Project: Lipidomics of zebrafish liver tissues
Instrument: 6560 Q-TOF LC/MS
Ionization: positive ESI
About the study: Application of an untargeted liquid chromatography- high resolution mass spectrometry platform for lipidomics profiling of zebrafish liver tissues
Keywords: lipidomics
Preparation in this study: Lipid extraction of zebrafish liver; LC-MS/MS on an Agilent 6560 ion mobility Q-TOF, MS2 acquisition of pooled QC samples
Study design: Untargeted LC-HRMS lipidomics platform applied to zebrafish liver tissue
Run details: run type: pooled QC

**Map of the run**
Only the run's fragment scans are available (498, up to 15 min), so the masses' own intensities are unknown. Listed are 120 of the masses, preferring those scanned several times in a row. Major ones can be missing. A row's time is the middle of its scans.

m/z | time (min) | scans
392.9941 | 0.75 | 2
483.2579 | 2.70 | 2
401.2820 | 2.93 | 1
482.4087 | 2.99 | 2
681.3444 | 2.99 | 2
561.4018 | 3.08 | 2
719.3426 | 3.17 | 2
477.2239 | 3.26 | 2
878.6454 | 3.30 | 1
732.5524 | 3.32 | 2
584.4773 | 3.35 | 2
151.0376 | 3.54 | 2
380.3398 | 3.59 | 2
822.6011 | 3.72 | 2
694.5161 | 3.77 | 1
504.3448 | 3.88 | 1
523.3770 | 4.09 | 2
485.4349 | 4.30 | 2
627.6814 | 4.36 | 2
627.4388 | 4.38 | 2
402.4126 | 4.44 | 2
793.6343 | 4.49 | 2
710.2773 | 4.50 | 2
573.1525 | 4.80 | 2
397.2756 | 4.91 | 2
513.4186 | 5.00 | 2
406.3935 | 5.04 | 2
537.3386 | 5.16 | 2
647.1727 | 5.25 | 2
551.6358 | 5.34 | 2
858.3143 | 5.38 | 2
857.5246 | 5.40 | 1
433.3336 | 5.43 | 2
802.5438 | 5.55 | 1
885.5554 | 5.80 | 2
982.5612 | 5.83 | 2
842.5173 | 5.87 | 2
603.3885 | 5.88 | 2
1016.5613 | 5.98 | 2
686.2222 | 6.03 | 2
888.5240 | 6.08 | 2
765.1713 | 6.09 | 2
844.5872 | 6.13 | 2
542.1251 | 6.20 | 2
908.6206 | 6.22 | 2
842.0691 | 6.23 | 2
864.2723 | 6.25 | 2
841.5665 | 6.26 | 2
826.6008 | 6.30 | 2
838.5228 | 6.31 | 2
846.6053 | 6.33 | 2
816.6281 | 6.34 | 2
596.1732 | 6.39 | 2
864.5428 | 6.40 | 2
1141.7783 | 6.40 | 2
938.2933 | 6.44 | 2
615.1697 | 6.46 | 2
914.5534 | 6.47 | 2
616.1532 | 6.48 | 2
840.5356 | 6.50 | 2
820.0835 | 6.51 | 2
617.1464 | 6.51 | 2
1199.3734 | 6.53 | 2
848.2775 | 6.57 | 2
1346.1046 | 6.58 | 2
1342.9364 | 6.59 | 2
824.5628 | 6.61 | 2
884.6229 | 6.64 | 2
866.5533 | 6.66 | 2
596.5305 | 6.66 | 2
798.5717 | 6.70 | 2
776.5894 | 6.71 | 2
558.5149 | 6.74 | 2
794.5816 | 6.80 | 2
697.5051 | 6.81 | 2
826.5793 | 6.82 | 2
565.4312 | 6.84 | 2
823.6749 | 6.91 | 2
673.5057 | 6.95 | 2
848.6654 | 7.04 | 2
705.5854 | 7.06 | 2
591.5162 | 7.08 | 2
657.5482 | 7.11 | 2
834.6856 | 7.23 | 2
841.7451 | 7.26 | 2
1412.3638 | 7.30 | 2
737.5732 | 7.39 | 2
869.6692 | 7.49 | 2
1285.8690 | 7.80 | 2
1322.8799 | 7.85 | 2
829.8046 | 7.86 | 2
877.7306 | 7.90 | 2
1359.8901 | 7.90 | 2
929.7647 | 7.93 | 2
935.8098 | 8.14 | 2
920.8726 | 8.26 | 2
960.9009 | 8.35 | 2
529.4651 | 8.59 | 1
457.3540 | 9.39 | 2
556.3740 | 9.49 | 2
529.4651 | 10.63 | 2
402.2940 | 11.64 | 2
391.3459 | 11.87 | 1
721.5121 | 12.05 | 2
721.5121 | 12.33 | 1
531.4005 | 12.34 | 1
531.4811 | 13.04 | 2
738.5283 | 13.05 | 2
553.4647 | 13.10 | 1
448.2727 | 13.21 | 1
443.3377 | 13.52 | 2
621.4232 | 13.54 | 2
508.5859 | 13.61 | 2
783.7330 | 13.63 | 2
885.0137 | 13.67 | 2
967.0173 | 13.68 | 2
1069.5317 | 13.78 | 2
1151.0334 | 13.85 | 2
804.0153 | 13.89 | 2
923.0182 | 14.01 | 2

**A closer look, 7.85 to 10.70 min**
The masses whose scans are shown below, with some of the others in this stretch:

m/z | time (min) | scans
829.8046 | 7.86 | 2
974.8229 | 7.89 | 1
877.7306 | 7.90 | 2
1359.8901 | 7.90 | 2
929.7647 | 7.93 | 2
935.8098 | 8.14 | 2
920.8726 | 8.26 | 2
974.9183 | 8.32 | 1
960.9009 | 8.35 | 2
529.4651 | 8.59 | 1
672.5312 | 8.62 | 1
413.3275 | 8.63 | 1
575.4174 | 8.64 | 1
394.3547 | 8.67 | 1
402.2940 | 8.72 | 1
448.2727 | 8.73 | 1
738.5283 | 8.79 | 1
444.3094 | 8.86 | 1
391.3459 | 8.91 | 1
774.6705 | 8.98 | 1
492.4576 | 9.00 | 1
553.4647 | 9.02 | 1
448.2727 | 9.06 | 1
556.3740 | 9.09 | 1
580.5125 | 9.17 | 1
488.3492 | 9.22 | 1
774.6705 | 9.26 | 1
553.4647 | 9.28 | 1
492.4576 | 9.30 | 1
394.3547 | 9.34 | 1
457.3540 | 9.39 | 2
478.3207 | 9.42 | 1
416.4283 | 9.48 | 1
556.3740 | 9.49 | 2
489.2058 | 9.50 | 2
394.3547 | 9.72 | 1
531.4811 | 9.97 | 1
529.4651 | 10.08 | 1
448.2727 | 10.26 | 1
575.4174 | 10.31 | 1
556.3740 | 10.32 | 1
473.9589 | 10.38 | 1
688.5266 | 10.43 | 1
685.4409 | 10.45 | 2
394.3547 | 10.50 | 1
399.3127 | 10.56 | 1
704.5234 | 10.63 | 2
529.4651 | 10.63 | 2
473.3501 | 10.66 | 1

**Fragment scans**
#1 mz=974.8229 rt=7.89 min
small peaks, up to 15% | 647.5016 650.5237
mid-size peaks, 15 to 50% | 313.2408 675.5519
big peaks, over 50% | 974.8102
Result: Tentative composition C63H108NO6+. Estimated probability 0.85. Class: Glycerolipids.
Peak assignments: 313.2408: C21H31NO+• | 647.5016: C43H67O4+ | 650.5237: C43H70O4+• | 675.5519: C42H75O6+ | 974.8102: precursor

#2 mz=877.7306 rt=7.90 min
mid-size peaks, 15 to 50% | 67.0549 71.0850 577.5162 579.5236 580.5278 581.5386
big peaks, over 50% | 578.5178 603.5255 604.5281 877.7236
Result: Tentative composition C57H97O6+. A better scan would help confirm this. Some main peaks are unassigned, so the spectrum may be mixed.

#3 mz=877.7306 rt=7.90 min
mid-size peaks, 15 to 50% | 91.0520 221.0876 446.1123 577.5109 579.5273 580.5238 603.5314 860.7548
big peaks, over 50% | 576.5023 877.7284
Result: Tentative composition C57H97O6+. A better scan would help confirm this.

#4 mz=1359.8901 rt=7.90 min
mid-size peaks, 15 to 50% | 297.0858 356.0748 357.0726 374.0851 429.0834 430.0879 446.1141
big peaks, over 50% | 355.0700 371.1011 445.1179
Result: Likely siloxane background ion. A better scan would help confirm this. Estimated probability 0.93.

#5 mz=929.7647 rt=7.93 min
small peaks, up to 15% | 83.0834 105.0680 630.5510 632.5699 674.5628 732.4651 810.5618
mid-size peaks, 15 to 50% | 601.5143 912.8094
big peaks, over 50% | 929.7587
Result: Tentative composition C61H101O6+.

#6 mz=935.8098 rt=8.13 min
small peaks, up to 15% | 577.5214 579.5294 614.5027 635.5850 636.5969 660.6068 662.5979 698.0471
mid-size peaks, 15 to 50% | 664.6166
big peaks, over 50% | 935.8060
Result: Tentative composition C61H107O6+. A better scan would help confirm this.

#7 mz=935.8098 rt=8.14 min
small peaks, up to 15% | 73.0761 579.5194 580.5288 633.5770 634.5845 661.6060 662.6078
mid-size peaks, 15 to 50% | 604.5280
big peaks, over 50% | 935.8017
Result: Tentative composition C61H107O6+. A better scan would help confirm this.

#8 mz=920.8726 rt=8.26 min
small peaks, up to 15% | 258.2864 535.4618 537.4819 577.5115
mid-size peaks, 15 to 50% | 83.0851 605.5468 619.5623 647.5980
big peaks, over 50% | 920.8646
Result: The ion is C58H114NO6+. Estimated probability 0.99. Class: Glycerolipids.
Peak assignments: 83.0851: C6H11+ | 535.4618: C33H61NO4+• | 605.5468: C39H73O4+ | 619.5623: C40H75O4+ | 647.5980: C42H79O4+ | 920.8646: precursor

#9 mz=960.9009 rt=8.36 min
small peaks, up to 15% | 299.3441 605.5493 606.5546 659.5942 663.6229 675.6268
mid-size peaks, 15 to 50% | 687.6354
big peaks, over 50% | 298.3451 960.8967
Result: The ion is C61H118NO6+. Estimated probability 0.98. Class: Glycerolipids.
Peak assignments: 298.3451: C20H44N+ | 605.5493: C39H73O4+ | 659.5942: C43H79O4+ | 675.6268: C44H83O4+ | 960.8967: precursor

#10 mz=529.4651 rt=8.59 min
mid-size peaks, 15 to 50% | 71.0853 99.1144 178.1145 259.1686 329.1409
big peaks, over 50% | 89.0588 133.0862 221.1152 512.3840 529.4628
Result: Small ions: 133.0862 C6H13O3+, 89.0588 C4H9O2+, 71.0853 C5H11+. Commonly read as 133.0862 (polyethylene glycol unit), 89.0588 (polyethylene glycol unit), though other structures fit. No confident formula. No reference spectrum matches.

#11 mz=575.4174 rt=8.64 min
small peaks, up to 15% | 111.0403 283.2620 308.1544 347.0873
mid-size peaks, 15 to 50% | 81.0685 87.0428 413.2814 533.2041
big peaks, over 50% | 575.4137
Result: The ion is C29H60NaO9+. This ion alone may not settle the call.

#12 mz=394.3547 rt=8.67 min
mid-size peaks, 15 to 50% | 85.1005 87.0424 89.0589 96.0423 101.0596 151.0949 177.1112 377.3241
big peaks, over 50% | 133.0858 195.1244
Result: Neutral losses: NH3 to 377.3241. Small ions: 89.0589 C4H9O2+, 85.1005 C6H13+. Commonly read as 89.0589 (polyethylene glycol unit), though other structures fit. No confident formula. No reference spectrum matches.

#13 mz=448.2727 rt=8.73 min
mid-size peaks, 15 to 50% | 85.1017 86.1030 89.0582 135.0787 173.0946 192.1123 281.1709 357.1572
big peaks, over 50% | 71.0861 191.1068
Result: Small ions: 85.1017 C6H13+, 71.0861 C5H11+. No confident formula. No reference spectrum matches.

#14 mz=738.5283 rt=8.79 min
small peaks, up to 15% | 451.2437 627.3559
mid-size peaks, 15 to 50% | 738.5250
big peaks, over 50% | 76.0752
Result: Tentative composition C50H69NNaO2+. Estimated probability 0.85.
Peak assignments: 76.0752: C3H10NO+ | 738.5250: precursor

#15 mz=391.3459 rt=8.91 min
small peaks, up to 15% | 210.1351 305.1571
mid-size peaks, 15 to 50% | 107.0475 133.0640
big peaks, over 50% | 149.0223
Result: Tentative composition C22H47O5+. This ion alone may not settle the call.

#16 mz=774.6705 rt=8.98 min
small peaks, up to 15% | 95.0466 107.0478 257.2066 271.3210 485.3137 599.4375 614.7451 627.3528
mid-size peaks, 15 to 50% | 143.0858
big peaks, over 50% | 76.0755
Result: Small ions: 143.0858 C11H11+, 76.0755 C3H10NO+. No confident formula. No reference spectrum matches.

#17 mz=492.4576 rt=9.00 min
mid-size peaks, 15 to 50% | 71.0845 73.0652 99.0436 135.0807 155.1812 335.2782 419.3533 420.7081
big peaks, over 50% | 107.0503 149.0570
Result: Small ions: 135.0807 C9H11O+, 73.0652 C4H9O+, 71.0845 C5H11+. No confident formula. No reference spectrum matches.

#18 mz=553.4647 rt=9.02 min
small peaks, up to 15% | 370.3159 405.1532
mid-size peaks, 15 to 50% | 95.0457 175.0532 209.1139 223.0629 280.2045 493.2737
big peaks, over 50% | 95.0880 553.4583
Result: The ion is C35H62NaO3+. This ion alone may not settle the call.

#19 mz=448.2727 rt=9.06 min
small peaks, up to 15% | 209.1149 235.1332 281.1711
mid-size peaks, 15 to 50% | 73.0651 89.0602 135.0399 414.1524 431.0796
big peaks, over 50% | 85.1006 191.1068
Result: Small ions: 89.0602 C4H9O2+, 85.1006 C6H13+, 73.0651 C4H9O+. Commonly read as 89.0602 (polyethylene glycol unit), though other structures fit. No confident formula. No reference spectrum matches.

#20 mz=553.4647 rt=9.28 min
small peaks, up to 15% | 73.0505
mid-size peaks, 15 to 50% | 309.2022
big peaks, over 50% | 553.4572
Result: The ion is C35H62NaO3+. This ion alone may not settle the call.

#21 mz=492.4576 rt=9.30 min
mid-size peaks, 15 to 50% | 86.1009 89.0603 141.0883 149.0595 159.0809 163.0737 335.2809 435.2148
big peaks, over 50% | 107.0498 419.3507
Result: Small ions: 107.0498 C7H7O+, 89.0603 C4H9O2+. Commonly read as 89.0603 (polyethylene glycol unit), though other structures fit. Ranked ion formulas (unconfirmed): C30H58N3O2+ 0.21. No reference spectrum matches.

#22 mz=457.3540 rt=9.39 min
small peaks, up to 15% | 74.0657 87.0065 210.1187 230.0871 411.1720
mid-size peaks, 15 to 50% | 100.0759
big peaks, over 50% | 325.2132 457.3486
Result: Small ions: 100.0759 C5H10NO+, 87.0065 C3H3O3+. No confident formula. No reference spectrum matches.

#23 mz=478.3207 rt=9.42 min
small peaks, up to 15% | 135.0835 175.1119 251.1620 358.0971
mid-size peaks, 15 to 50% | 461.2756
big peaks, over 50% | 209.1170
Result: Tentatively CC(C)OCC(O)COc1ccc(C(C)(C)c2ccc(OCC(O)COC(C)C)cc2)cc1 or a related isomer (C27H40O6, [M+NH4]+). Estimated probability 0.52. Class: Benzene and substituted derivatives.
Possible structures for C27H40O6 [M+NH4]+ (probability): CC(C)OCC(O)COc1ccc(C(C)(C)c2ccc(OCC(O)COC(C)C)cc2)cc1 (35%) | not listed (65%)
Peak assignments: 175.1119: C12H15O+ | 209.1170: C12H17O3+

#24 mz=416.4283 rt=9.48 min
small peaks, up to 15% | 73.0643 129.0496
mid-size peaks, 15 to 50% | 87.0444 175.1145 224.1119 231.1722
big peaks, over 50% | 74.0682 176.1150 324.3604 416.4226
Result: Tentative composition C29H54N+. Some main peaks are unassigned, so the spectrum may be mixed.

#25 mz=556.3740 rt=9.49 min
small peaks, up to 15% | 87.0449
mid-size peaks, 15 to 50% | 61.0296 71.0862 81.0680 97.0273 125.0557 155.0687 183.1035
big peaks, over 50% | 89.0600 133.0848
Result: Tentative composition C26H54NO11+. The call may need more than this one scan. Estimated probability 0.59.
Peak assignments: 71.0862: C5H11+ | 87.0449: C4H7O2+ | 89.0600: C4H9O2+ | 97.0273: C5H5O2+ | 133.0848: C6H13O3+ | 183.1035: C13H13N+•

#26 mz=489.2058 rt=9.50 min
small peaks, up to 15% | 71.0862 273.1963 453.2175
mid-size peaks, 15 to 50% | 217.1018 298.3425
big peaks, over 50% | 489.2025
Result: Tentative composition C28H29N2O6+. A better scan would help confirm this. Estimated probability 0.74.
Peak assignments: 71.0862: C5H11+ | 217.1018: C17H13+ | 489.2025: precursor

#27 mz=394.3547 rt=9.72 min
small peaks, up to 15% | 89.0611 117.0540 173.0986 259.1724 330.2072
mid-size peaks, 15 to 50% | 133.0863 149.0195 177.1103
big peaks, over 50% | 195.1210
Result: Tentative composition C21H48NO5+. The call may need more than this one scan.

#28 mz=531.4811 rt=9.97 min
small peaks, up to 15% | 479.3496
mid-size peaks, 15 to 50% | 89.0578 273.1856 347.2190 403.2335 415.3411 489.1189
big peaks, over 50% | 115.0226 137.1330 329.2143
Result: Tentative composition C35H63O3+. This ion alone may not settle the call. Some main peaks are unassigned, so the spectrum may be mixed.

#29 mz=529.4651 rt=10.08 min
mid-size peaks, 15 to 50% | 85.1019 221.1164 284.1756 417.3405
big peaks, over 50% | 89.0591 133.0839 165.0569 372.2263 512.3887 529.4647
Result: Small ions: 89.0591 C4H9O2+, 85.1019 C6H13+. Commonly read as 89.0591 (polyethylene glycol unit), though other structures fit. No confident formula. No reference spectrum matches.

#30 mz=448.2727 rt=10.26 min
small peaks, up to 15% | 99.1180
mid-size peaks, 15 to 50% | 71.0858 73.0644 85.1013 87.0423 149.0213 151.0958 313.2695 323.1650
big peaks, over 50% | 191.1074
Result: Small ions: 85.1013 C6H13+, 71.0858 C5H11+. No confident formula. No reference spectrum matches.

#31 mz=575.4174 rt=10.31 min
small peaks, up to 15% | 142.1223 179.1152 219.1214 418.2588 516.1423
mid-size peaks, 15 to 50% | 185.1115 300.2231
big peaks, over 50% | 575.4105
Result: Tentative composition C29H60NaO9+. This ion alone may not settle the call.

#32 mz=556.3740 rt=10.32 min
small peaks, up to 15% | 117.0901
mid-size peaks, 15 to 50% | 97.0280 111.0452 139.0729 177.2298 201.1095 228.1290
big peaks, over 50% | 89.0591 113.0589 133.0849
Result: Small ions: 89.0591 C4H9O2+. Commonly read as 89.0591 (polyethylene glycol unit), though other structures fit. No confident formula. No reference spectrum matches.

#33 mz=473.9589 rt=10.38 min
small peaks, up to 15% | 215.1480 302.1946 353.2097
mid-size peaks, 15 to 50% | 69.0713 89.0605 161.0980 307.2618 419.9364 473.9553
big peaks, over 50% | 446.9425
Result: Neutral losses: HCN to 446.9425. Small ions: 89.0605 C4H9O2+. Commonly read as 89.0605 (polyethylene glycol unit), though other structures fit. No confident formula. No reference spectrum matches.

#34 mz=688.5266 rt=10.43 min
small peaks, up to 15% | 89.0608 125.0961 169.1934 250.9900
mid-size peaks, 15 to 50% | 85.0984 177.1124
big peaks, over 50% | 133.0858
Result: Tentatively CCCCCCCCCCCCOCCOCCOCCOCCOCCOCCOCCOCCOCCOCCOCCO or a related isomer (C34H70O12, [M+NH4]+). Estimated probability 0.53. Class: Organooxygen compounds.
Peak assignments: 125.0961: C8H13O+ | 133.0858: C6H13O3+ | 177.1124: C8H17O4+

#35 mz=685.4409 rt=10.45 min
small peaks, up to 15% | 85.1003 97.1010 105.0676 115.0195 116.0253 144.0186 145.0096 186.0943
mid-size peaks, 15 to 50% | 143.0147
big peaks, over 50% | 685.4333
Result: Tentative composition C42H63NaO4P+. This ion alone may not settle the call.

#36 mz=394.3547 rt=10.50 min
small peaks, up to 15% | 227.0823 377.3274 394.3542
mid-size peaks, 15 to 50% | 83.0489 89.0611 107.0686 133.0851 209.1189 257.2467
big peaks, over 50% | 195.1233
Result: Tentative composition C21H48NO5+. The call may need more than this one scan. Estimated probability 0.72.
Possible structures for C21H44O5 [M+NH4]+ (probability): 2-[2-[2-(2-tridecoxyethoxy)ethoxy]ethoxy]ethanol, CCCCCCCCCCCCCOCCOCCOCCOCCO (10%) | not listed (90%)
Peak assignments: 83.0489: C5H7O+ | 195.1233: C8H19O5+ | 377.3274: C21H45O5+ | 394.3542: precursor

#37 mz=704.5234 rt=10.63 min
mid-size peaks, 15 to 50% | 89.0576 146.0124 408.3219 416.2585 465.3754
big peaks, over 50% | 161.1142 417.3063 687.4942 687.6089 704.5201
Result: Tentative composition C34H74NO13+. A better scan would help confirm this.

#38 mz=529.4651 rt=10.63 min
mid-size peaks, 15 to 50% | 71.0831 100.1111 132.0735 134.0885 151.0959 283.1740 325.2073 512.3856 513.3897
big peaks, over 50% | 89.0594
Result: Small ions: 100.1111 C6H14N+, 89.0594 C4H9O2+. Commonly read as 89.0594 (polyethylene glycol unit), though other structures fit. No confident formula. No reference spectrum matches.

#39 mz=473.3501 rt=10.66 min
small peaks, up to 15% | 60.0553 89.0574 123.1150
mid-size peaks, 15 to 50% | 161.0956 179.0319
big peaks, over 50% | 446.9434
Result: Tentative composition C24H50NaO7+. This ion alone may not settle the call.

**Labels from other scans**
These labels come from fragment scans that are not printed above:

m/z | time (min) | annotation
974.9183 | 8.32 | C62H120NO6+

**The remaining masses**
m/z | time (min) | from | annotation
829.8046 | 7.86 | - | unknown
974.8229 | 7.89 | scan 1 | tentatively C63H108NO6+
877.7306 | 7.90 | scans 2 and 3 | tentatively C57H97O6+ (the spectrum may be mixed)
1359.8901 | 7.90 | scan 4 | probably a siloxane background ion
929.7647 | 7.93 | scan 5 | tentatively C61H101O6+
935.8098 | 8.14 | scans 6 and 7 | tentatively C61H107O6+
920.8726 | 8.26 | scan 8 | C58H114NO6+
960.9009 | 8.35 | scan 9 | C61H118NO6+
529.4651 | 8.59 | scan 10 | unknown
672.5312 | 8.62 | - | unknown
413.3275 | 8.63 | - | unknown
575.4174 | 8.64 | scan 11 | probably C29H60NaO9+
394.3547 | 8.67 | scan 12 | unknown
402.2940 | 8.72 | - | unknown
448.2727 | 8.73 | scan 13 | unknown
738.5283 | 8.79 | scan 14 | tentatively C50H69NNaO2+
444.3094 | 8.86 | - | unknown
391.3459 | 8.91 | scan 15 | tentatively C22H47O5+
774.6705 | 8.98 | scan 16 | unknown
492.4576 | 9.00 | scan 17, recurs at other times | unknown (perhaps background, or a peak's tail)
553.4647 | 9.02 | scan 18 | probably C35H62NaO3+
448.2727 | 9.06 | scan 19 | unknown
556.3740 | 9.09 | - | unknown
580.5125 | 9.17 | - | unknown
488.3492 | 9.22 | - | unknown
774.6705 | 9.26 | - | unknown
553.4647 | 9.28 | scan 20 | probably C35H62NaO3+
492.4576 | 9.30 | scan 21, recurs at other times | unknown (perhaps background, or a peak's tail)
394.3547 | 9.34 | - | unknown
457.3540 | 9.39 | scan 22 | unknown
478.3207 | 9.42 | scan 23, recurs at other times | tentatively CC(C)OCC(O)COc1ccc(C(C)(C)c2ccc(OCC(O)COC(C)C)cc2)cc1 or an isomer, C27H40O6 [M+NH4]+, usually a lab contaminant (perhaps background, or a peak's tail)
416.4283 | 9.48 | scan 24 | tentatively C29H54N+ (the spectrum may be mixed)
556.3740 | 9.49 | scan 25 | tentatively C26H54NO11+
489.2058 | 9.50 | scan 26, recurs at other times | tentatively C28H29N2O6+ (perhaps background, or a peak's tail)
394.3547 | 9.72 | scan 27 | tentatively C21H48NO5+
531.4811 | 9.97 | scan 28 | tentatively C35H63O3+ (the spectrum may be mixed)
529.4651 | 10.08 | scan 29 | unknown
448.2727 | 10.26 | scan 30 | unknown
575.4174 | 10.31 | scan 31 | tentatively C29H60NaO9+
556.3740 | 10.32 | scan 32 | unknown
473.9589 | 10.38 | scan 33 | unknown
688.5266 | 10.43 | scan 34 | tentatively CCCCCCCCCCCCOCCOCCOCCOCCOCCOCCOCCOCCOCCOCCOCCO or an isomer, C34H70O12 [M+NH4]+, usually a lab contaminant
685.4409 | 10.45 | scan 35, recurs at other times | tentatively C42H63NaO4P+ (perhaps background, or a peak's tail)
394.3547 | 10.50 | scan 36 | tentatively C21H48NO5+
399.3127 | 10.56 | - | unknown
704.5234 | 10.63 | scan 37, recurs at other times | tentatively C34H74NO13+ (perhaps background, or a peak's tail)
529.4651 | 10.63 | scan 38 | unknown
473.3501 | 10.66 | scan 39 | tentatively C24H50NaO7+